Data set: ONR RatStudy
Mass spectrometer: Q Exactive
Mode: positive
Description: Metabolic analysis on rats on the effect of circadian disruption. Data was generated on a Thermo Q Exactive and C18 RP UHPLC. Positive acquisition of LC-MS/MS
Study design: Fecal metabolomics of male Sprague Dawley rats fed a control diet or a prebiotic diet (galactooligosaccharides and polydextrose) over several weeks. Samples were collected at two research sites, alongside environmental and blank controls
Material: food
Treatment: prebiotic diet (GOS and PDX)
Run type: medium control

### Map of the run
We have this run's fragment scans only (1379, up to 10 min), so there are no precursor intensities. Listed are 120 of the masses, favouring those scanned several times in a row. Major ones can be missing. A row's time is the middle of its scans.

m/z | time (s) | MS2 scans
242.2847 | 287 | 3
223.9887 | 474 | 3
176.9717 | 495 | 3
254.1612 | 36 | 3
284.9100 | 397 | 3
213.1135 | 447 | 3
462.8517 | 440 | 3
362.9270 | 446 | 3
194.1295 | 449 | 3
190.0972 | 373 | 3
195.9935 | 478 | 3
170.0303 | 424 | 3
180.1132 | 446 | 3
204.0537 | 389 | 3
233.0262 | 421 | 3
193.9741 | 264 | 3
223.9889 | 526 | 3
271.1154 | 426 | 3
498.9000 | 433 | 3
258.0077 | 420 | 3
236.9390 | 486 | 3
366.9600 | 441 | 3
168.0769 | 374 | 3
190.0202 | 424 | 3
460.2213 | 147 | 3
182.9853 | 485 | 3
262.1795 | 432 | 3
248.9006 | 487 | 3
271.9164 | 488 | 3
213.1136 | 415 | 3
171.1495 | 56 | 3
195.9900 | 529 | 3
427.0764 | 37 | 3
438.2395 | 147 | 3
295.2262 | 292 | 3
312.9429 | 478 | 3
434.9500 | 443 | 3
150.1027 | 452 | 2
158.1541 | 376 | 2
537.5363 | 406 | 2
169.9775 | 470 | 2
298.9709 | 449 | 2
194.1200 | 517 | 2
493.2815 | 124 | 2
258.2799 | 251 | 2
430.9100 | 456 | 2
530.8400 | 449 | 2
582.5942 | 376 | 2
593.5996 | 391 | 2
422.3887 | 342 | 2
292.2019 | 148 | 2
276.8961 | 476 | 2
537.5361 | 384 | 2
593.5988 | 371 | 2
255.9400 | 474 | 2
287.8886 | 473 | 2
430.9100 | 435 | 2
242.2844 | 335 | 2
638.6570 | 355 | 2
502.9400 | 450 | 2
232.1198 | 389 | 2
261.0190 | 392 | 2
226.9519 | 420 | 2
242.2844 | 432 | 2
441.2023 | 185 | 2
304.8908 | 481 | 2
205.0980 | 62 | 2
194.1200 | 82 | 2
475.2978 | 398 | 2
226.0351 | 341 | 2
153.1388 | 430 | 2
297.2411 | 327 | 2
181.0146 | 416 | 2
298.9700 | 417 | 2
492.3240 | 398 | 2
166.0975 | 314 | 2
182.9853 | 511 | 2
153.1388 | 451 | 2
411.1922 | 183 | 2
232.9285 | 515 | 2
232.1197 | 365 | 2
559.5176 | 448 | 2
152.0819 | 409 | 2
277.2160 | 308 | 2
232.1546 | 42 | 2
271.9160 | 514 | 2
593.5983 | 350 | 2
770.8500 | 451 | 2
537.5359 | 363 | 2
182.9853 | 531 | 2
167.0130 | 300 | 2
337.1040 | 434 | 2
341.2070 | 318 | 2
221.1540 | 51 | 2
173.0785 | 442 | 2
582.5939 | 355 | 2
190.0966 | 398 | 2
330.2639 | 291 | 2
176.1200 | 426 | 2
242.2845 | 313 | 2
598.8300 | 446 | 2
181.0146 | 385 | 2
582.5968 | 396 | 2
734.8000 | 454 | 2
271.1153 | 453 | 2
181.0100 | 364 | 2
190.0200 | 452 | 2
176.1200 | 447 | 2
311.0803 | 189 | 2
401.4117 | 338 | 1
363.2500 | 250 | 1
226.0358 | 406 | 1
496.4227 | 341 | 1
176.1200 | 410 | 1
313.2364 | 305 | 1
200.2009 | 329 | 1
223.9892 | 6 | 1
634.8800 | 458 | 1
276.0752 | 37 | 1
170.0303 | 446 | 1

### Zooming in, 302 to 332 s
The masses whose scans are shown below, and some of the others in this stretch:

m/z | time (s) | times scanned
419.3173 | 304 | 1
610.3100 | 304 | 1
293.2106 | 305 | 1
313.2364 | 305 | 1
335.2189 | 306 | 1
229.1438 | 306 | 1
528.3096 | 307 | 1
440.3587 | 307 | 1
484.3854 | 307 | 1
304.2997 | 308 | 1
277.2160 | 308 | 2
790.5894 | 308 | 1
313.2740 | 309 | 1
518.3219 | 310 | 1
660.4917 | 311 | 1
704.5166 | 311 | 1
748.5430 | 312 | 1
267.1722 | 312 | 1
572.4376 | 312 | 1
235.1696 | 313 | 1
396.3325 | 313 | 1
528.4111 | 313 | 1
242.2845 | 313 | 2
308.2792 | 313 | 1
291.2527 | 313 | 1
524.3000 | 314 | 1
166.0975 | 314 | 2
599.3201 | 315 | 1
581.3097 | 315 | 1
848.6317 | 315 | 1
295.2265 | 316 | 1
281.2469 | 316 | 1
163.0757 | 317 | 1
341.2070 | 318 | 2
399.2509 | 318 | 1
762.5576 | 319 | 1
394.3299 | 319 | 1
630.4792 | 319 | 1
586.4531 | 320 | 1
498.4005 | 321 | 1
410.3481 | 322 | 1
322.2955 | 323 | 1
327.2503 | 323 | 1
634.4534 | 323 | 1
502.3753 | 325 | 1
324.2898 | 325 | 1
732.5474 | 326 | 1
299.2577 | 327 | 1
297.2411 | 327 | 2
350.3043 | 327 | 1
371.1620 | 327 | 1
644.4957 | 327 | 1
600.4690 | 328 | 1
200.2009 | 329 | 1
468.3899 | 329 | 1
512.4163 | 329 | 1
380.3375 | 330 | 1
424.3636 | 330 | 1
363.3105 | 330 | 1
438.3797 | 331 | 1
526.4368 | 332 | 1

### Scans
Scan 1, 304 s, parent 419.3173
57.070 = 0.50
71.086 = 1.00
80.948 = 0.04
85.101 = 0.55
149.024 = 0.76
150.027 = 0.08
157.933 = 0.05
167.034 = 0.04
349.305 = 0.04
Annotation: Ion C26H43O4+, likely [M+H]+ of C26H42O4; structure open. Confidence 0.98. Likely class: Benzene and substituted derivatives.

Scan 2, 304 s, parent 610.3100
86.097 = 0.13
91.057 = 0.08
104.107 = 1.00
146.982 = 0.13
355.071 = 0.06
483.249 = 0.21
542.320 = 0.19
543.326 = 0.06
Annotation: Low-mass fragments fit 104.107 C5H14NO+, 86.097 C5H12N+.

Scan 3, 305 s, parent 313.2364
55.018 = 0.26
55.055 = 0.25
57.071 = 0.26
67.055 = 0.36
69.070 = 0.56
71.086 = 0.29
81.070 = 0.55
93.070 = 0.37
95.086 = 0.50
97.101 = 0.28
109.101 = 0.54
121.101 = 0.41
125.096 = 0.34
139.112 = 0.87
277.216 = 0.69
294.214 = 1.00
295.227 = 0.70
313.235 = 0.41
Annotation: The ion is C18H33O4+. Confidence 1.00.

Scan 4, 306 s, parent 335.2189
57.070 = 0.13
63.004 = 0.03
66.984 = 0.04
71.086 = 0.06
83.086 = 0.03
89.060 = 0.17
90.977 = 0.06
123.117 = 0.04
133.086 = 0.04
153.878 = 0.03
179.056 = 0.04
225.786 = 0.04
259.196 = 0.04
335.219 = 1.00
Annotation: Ion C18H32NaO4+, likely [M+Na]+ of C18H32O4; structure open. This ion alone may not settle the call. Confidence 0.85.

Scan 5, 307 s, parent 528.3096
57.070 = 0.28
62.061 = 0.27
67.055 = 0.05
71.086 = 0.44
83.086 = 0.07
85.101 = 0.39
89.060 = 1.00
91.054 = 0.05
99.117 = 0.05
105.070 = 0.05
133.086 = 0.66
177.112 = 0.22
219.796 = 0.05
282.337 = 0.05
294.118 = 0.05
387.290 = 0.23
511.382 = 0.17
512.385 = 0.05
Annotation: Likely the lipid LPE 22:5 (C27H46NO7P, [M+H]+). A better scan would help confirm this. Confidence 0.74.

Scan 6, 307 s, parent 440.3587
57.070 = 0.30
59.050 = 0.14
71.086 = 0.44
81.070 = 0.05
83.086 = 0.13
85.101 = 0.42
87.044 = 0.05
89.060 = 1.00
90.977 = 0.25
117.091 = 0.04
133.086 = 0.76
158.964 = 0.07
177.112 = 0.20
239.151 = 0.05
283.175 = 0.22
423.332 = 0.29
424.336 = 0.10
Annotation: Tentatively CCCCCCCCCCOCCOCCOCCOCCOCCOCCO or a related isomer (C22H46O7, [M+NH4]+). Confidence 0.62. Likely class: Organooxygen compounds.

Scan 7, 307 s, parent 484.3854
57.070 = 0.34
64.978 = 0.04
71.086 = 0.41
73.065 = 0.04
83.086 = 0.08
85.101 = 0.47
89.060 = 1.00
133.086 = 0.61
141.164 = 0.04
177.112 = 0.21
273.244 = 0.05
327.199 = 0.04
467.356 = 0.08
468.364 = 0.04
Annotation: Tentatively CCCCCCCCCCOCCOCCOCCOCCOCCOCCOCCO or a related isomer (C24H50O8, [M+NH4]+). Confidence 0.66. Likely class: Organooxygen compounds.

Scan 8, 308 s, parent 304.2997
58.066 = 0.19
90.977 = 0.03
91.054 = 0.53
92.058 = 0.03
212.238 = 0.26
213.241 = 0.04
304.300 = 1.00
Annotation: Tentatively Benzododecinium, CCCCCCCCCCCC[N+](C)(C)Cc1ccccc1 or a related isomer (C21H38N, [M]+). Confidence 0.67. Likely class: Benzene and substituted derivatives.

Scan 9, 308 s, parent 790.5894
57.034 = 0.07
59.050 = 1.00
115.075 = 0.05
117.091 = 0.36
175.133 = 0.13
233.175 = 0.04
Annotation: [M+NH4]+ of C39H80O14, probably CC(O)COC(C)COC(C)COC(C)COC(C)COC(C)COC(C)COC(C)COC(C)COC(C)COC(C)COC(C)COC(C)CO. Confidence 0.77. Likely class: Organooxygen compounds.
Ranked candidates for C39H80O14 [M+NH4]+: CC(O)COC(C)COC(C)COC(C)COC(C)COC(C)COC(C)COC(C)COC(C)COC(C)COC(C)COC(C)COC(C)CO, p=0.77; other, p=0.23

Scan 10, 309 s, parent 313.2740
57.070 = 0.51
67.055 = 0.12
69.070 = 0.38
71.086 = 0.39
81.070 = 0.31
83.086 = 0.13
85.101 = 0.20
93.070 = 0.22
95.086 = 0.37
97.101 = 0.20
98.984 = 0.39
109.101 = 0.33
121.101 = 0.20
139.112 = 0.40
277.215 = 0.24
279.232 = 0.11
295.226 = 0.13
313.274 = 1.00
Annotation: Fragments: 139.112 C9H15O+, 71.086 C5H11+, 57.070 C4H9+. Ion formula probably C19H37O3+. Confidence 0.80.

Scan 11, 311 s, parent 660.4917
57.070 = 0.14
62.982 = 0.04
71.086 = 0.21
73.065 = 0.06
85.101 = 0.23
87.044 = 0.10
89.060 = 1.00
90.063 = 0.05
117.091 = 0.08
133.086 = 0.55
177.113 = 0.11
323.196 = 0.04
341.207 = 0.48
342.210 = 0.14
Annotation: Ion formula probably C32H70NO12+. Confidence 0.89. Likely class: Organooxygen compounds. A better scan would help confirm this.

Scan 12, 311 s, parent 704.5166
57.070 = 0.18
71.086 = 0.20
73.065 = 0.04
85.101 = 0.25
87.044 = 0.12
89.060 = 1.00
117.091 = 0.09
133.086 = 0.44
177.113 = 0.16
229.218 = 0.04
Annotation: Tentatively CCCCCCCCCCOCCOCCOCCOCCOCCOCCOCCOCCOCCOCCOCCOCCO or a related isomer (C34H70O13, [M+NH4]+). Confidence 0.58. Likely class: Organooxygen compounds.

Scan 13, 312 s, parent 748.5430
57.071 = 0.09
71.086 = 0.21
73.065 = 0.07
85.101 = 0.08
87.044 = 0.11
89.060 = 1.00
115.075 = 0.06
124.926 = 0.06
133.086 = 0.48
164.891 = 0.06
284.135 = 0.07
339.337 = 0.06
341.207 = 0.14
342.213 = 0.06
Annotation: Tentatively CCCCCCCCCCOCCOCCOCCOCCOCCOCCOCCOCCOCCOCCOCCOCCOCCO or a related isomer (C36H74O14, [M+NH4]+). Confidence 0.58. Likely class: Organooxygen compounds.

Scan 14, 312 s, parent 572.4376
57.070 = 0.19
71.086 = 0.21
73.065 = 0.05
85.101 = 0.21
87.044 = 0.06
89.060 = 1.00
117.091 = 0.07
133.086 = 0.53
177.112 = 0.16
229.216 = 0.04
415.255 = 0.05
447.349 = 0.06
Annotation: Fragment formulas: 133.086 C6H13O3+, 89.060 C4H9O2+. Tentatively CCCCCCCCCCOCCOCCOCCOCCOCCOCCOCCOCCOCCO or a related isomer (C28H58O10, [M+NH4]+). Confidence 0.54. Likely class: Organooxygen compounds.

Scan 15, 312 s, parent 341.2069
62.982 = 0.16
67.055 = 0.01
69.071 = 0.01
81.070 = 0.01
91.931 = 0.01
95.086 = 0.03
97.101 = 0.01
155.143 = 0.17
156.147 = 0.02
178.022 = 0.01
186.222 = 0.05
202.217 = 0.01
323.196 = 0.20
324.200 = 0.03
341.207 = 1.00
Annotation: Ion formula probably C20H30NaO3+. A better scan would help confirm this.

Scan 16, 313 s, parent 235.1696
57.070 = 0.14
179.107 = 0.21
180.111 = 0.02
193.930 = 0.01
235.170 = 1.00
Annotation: Assigned ions: 179.107 C11H15O2+, 57.070 C4H9+. [M+H]+ of C15H22O2, probably 3,5-Ditert-butyl-4-hydroxybenzaldehyde, CC(C)(C)c1cc(C=O)cc(C(C)(C)C)c1O. Confidence 0.88.
Ranked candidates for C15H22O2 [M+H]+: 3,5-Ditert-butyl-4-hydroxybenzaldehyde, CC(C)(C)c1cc(C=O)cc(C(C)(C)C)c1O, p=0.88; 3,5-Di-tert-butylsalicylaldehyde, CC(C)(C)c1cc(C=O)c(O)c(C(C)(C)C)c1, p=0.06; other, p=0.06

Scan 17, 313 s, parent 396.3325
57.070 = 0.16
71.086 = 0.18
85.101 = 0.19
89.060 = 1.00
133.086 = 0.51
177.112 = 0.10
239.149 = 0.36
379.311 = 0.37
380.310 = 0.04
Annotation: Tentatively 2-[2-[2-[2-(2-decoxyethoxy)ethoxy]ethoxy]ethoxy]ethanol, CCCCCCCCCCOCCOCCOCCOCCOCCO or a related isomer (C20H42O6, [M+NH4]+). Confidence 0.52. Likely class: Organooxygen compounds.

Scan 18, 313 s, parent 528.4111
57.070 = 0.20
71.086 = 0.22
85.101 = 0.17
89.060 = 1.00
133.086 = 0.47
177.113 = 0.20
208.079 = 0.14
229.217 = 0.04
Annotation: Fragment formulas: 177.113 C8H17O4+, 133.086 C6H13O3+, 89.060 C4H9O2+, 85.101 C6H13+, 71.086 C5H11+, 57.070 C4H9+. Likely CCCCCCCCCCOCCOCCOCCOCCOCCOCCOCCOCCO or a close isomer (C26H54O9, [M+NH4]+). Confidence 0.71. Likely class: Organooxygen compounds.

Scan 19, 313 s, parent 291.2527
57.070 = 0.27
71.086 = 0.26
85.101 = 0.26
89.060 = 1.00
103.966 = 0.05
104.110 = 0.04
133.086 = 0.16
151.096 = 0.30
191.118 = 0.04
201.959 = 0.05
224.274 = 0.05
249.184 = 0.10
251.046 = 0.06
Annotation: Assigned ions: 151.096 C6H15O4+, 85.101 C6H13+, 71.086 C5H11+, 57.070 C4H9+. Likely 2-[2-(2-decoxyethoxy)ethoxy]ethanol, CCCCCCCCCCOCCOCCOCCO or a close isomer (C16H34O4, [M+H]+). Confidence 0.71. Likely class: Organooxygen compounds.

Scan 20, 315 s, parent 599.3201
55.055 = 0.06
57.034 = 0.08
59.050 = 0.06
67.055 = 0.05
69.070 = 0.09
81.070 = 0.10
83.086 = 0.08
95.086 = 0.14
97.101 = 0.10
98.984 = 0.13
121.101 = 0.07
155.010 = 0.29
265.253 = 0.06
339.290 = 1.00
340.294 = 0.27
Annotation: Peaks explained: 339.290 C21H39O3+, 155.010 C3H8O5P+. Lipid LPI 18:1 (C27H51O12P, [M+H]+); chains and positions are not fixed. Confidence 0.95.

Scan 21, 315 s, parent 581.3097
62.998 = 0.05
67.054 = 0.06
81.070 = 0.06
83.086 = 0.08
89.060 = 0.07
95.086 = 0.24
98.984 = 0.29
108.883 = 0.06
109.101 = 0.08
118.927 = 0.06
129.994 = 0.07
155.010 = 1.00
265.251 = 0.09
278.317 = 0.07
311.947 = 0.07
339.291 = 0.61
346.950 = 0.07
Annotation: Elutes with scan 20, and the two masses fit one molecule, C27H51O12P, as [M+H]+ there and [M+H-H2O]+ here. Tentatively the lipid LPI 18:1 (C27H51O12P, [M+H-H2O]+). Confidence 0.53.

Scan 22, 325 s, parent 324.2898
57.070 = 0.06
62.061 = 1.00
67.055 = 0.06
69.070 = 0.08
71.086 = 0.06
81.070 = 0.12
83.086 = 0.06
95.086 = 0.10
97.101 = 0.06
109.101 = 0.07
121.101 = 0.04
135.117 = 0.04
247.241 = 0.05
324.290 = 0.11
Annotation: Tentatively the lipid NAE 18:2 (C20H37NO2, [M+H]+). Confidence 0.68.

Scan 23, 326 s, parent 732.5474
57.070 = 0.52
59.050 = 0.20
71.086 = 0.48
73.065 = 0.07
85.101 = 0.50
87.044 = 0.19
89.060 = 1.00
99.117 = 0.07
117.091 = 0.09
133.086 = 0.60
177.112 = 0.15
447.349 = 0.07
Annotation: Tentatively CCCCCCCCCCCCOCCOCCOCCOCCOCCOCCOCCOCCOCCOCCOCCOCCO or a related isomer (C36H74O13, [M+NH4]+). Confidence 0.54. Likely class: Organooxygen compounds.

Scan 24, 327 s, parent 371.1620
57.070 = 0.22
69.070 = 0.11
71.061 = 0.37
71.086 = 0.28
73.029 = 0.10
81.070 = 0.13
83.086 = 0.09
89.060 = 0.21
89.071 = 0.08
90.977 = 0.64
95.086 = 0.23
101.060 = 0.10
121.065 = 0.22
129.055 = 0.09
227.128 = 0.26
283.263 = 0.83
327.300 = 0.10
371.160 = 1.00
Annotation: Low-mass fragments fit 121.065 C8H9O+, 95.086 C7H11+, 71.086 C5H11+, 71.061 C3H7N2+, 57.070 C4H9+.

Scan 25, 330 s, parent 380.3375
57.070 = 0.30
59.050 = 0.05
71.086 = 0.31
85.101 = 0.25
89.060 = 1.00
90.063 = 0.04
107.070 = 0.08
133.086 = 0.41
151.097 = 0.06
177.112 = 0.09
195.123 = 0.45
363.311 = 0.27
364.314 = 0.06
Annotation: Fragments: 363.311 C20H43O5+, 195.123 C8H19O5+, 71.086 C5H11+, 57.070 C4H9+. Likely 3,6,9,12-Tetraoxatetracosan-1-ol, CCCCCCCCCCCCOCCOCCOCCOCCO or a close isomer (C20H42O5, [M+NH4]+). Confidence 0.79. Likely class: Organooxygen compounds.

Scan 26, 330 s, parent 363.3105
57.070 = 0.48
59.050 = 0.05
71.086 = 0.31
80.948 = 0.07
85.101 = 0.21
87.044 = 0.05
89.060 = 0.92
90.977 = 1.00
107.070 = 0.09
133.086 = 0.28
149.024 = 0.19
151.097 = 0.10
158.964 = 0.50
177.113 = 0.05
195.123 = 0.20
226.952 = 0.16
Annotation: Appears at about the same time as scan 25, and together they fit one molecule, C20H42O5, as [M+NH4]+ there and [M+H]+ here. So this ion is probably C20H43O5+.

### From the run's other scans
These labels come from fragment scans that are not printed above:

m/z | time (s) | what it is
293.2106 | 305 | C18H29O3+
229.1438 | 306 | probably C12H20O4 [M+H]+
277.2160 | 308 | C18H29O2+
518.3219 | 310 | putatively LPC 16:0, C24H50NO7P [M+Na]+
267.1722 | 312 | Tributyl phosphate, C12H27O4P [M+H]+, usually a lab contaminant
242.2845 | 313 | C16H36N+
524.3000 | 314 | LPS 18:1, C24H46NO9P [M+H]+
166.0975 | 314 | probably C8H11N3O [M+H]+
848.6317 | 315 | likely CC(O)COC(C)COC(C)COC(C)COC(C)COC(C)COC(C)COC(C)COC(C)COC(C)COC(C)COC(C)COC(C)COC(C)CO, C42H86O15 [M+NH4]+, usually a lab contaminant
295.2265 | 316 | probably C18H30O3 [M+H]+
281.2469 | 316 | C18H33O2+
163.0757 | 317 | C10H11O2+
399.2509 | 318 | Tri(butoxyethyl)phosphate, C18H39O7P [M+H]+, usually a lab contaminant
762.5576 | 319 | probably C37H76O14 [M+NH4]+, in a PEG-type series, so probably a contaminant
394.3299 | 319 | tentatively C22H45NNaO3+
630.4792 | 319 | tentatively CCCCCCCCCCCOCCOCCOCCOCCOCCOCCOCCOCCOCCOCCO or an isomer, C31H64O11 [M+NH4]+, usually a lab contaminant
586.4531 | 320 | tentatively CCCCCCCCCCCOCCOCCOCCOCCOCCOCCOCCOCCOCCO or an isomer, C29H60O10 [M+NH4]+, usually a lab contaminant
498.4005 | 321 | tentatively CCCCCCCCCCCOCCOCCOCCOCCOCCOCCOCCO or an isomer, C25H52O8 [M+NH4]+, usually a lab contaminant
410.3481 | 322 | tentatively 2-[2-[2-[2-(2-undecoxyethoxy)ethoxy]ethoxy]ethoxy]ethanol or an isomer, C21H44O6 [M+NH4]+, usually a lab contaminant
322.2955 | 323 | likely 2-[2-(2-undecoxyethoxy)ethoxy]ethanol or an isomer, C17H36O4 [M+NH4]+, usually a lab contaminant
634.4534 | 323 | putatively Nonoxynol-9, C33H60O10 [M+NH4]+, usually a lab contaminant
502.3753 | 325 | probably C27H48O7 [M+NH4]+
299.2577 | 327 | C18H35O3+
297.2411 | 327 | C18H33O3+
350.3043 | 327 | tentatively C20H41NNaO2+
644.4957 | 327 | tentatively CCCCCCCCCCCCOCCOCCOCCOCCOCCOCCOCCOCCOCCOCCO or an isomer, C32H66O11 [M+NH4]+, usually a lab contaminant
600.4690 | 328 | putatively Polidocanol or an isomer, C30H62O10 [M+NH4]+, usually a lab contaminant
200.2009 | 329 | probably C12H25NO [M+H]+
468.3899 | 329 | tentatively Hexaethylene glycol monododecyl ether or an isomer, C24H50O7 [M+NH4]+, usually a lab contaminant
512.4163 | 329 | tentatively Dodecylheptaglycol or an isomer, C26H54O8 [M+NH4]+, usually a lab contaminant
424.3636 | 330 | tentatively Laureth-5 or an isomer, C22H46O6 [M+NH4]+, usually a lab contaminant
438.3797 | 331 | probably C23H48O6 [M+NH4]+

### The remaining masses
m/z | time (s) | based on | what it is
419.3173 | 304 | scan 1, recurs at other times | probably C26H42O4 [M+H]+ (perhaps background, or a peak's tail)
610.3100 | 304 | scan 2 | no label
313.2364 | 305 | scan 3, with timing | probably [M+H]+ of the molecule that gives 335.2189 (C18H32O4)
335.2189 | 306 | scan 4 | probably C18H32O4 [M+Na]+
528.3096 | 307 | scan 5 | likely LPE 22:5, C27H46NO7P [M+H]+
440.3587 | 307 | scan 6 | tentatively CCCCCCCCCCOCCOCCOCCOCCOCCOCCO or an isomer, C22H46O7 [M+NH4]+, usually a lab contaminant
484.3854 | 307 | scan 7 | tentatively CCCCCCCCCCOCCOCCOCCOCCOCCOCCOCCO or an isomer, C24H50O8 [M+NH4]+, usually a lab contaminant
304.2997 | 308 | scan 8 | tentatively Benzododecinium or an isomer, C21H38N [M]+, usually a lab contaminant
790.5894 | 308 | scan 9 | likely CC(O)COC(C)COC(C)COC(C)COC(C)COC(C)COC(C)COC(C)COC(C)COC(C)COC(C)COC(C)COC(C)CO, C39H80O14 [M+NH4]+, usually a lab contaminant
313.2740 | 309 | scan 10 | tentatively C19H37O3+
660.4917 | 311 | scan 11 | tentatively C32H70NO12+, in a PEG-type series, so probably a contaminant
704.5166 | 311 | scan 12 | tentatively CCCCCCCCCCOCCOCCOCCOCCOCCOCCOCCOCCOCCOCCOCCOCCO or an isomer, C34H70O13 [M+NH4]+, usually a lab contaminant
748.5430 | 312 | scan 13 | tentatively CCCCCCCCCCOCCOCCOCCOCCOCCOCCOCCOCCOCCOCCOCCOCCOCCO or an isomer, C36H74O14 [M+NH4]+, usually a lab contaminant
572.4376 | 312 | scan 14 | tentatively CCCCCCCCCCOCCOCCOCCOCCOCCOCCOCCOCCOCCO or an isomer, C28H58O10 [M+NH4]+, usually a lab contaminant
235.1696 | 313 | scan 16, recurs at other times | likely 3,5-Ditert-butyl-4-hydroxybenzaldehyde, C15H22O2 [M+H]+, usually a lab contaminant (perhaps background, or a peak's tail)
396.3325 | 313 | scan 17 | tentatively 2-[2-[2-[2-(2-decoxyethoxy)ethoxy]ethoxy]ethoxy]ethanol or an isomer, C20H42O6 [M+NH4]+, usually a lab contaminant
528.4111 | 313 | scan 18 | likely CCCCCCCCCCOCCOCCOCCOCCOCCOCCOCCOCCO or an isomer, C26H54O9 [M+NH4]+, usually a lab contaminant
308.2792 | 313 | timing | probably [M+NH4]+ of the molecule that gives 291.2527 (likely 2-[2-(2-decoxyethoxy)ethoxy]ethanol or an isomer), usually a lab contaminant
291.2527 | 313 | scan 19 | likely 2-[2-(2-decoxyethoxy)ethoxy]ethanol or an isomer, C16H34O4 [M+H]+, usually a lab contaminant
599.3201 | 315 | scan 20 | LPI 18:1, C27H51O12P [M+H]+
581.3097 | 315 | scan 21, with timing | probably [M+H-H2O]+ of the molecule that gives 599.3201 (LPI 18:1)
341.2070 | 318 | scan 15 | tentatively C20H30NaO3+
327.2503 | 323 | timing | probably [M+Na]+ of the molecule that gives 322.2955 (likely 2-[2-(2-undecoxyethoxy)ethoxy]ethanol or an isomer), usually a lab contaminant
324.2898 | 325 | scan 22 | tentatively NAE 18:2, C20H37NO2 [M+H]+
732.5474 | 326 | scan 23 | tentatively CCCCCCCCCCCCOCCOCCOCCOCCOCCOCCOCCOCCOCCOCCOCCOCCO or an isomer, C36H74O13 [M+NH4]+, usually a lab contaminant
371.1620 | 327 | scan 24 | no label
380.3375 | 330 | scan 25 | likely 3,6,9,12-Tetraoxatetracosan-1-ol or an isomer, C20H42O5 [M+NH4]+, usually a lab contaminant
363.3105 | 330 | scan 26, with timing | probably [M+H]+ of the molecule that gives 380.3375 (likely 3,6,9,12-Tetraoxatetracosan-1-ol or an isomer), usually a lab contaminant
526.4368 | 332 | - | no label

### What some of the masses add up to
- At 306 s, 2 masses probably come from one molecule, C18H32O4: 335.2189 [M+Na]+ and 313.2364 [M+H]+.
- At 313 s, 2 masses probably come from one molecule, likely 2-[2-(2-decoxyethoxy)ethoxy]ethanol or an isomer (C16H34O4), usually a lab contaminant: 291.2527 [M+H]+ and 308.2792 [M+NH4]+.
- At 315 s, 2 masses probably come from one molecule, LPI 18:1 (C27H51O12P): 599.3201 [M+H]+ and 581.3097 [M+H-H2O]+.
- At 323 s, 2 masses probably come from one molecule, likely 2-[2-(2-undecoxyethoxy)ethoxy]ethanol or an isomer (C17H36O4), usually a lab contaminant: 322.2955 [M+NH4]+ and 327.2503 [M+Na]+.
- At 330 s, 2 masses probably come from one molecule, likely 3,6,9,12-Tetraoxatetracosan-1-ol or an isomer (C20H42O5), usually a lab contaminant: 380.3375 [M+NH4]+ and 363.3105 [M+H]+.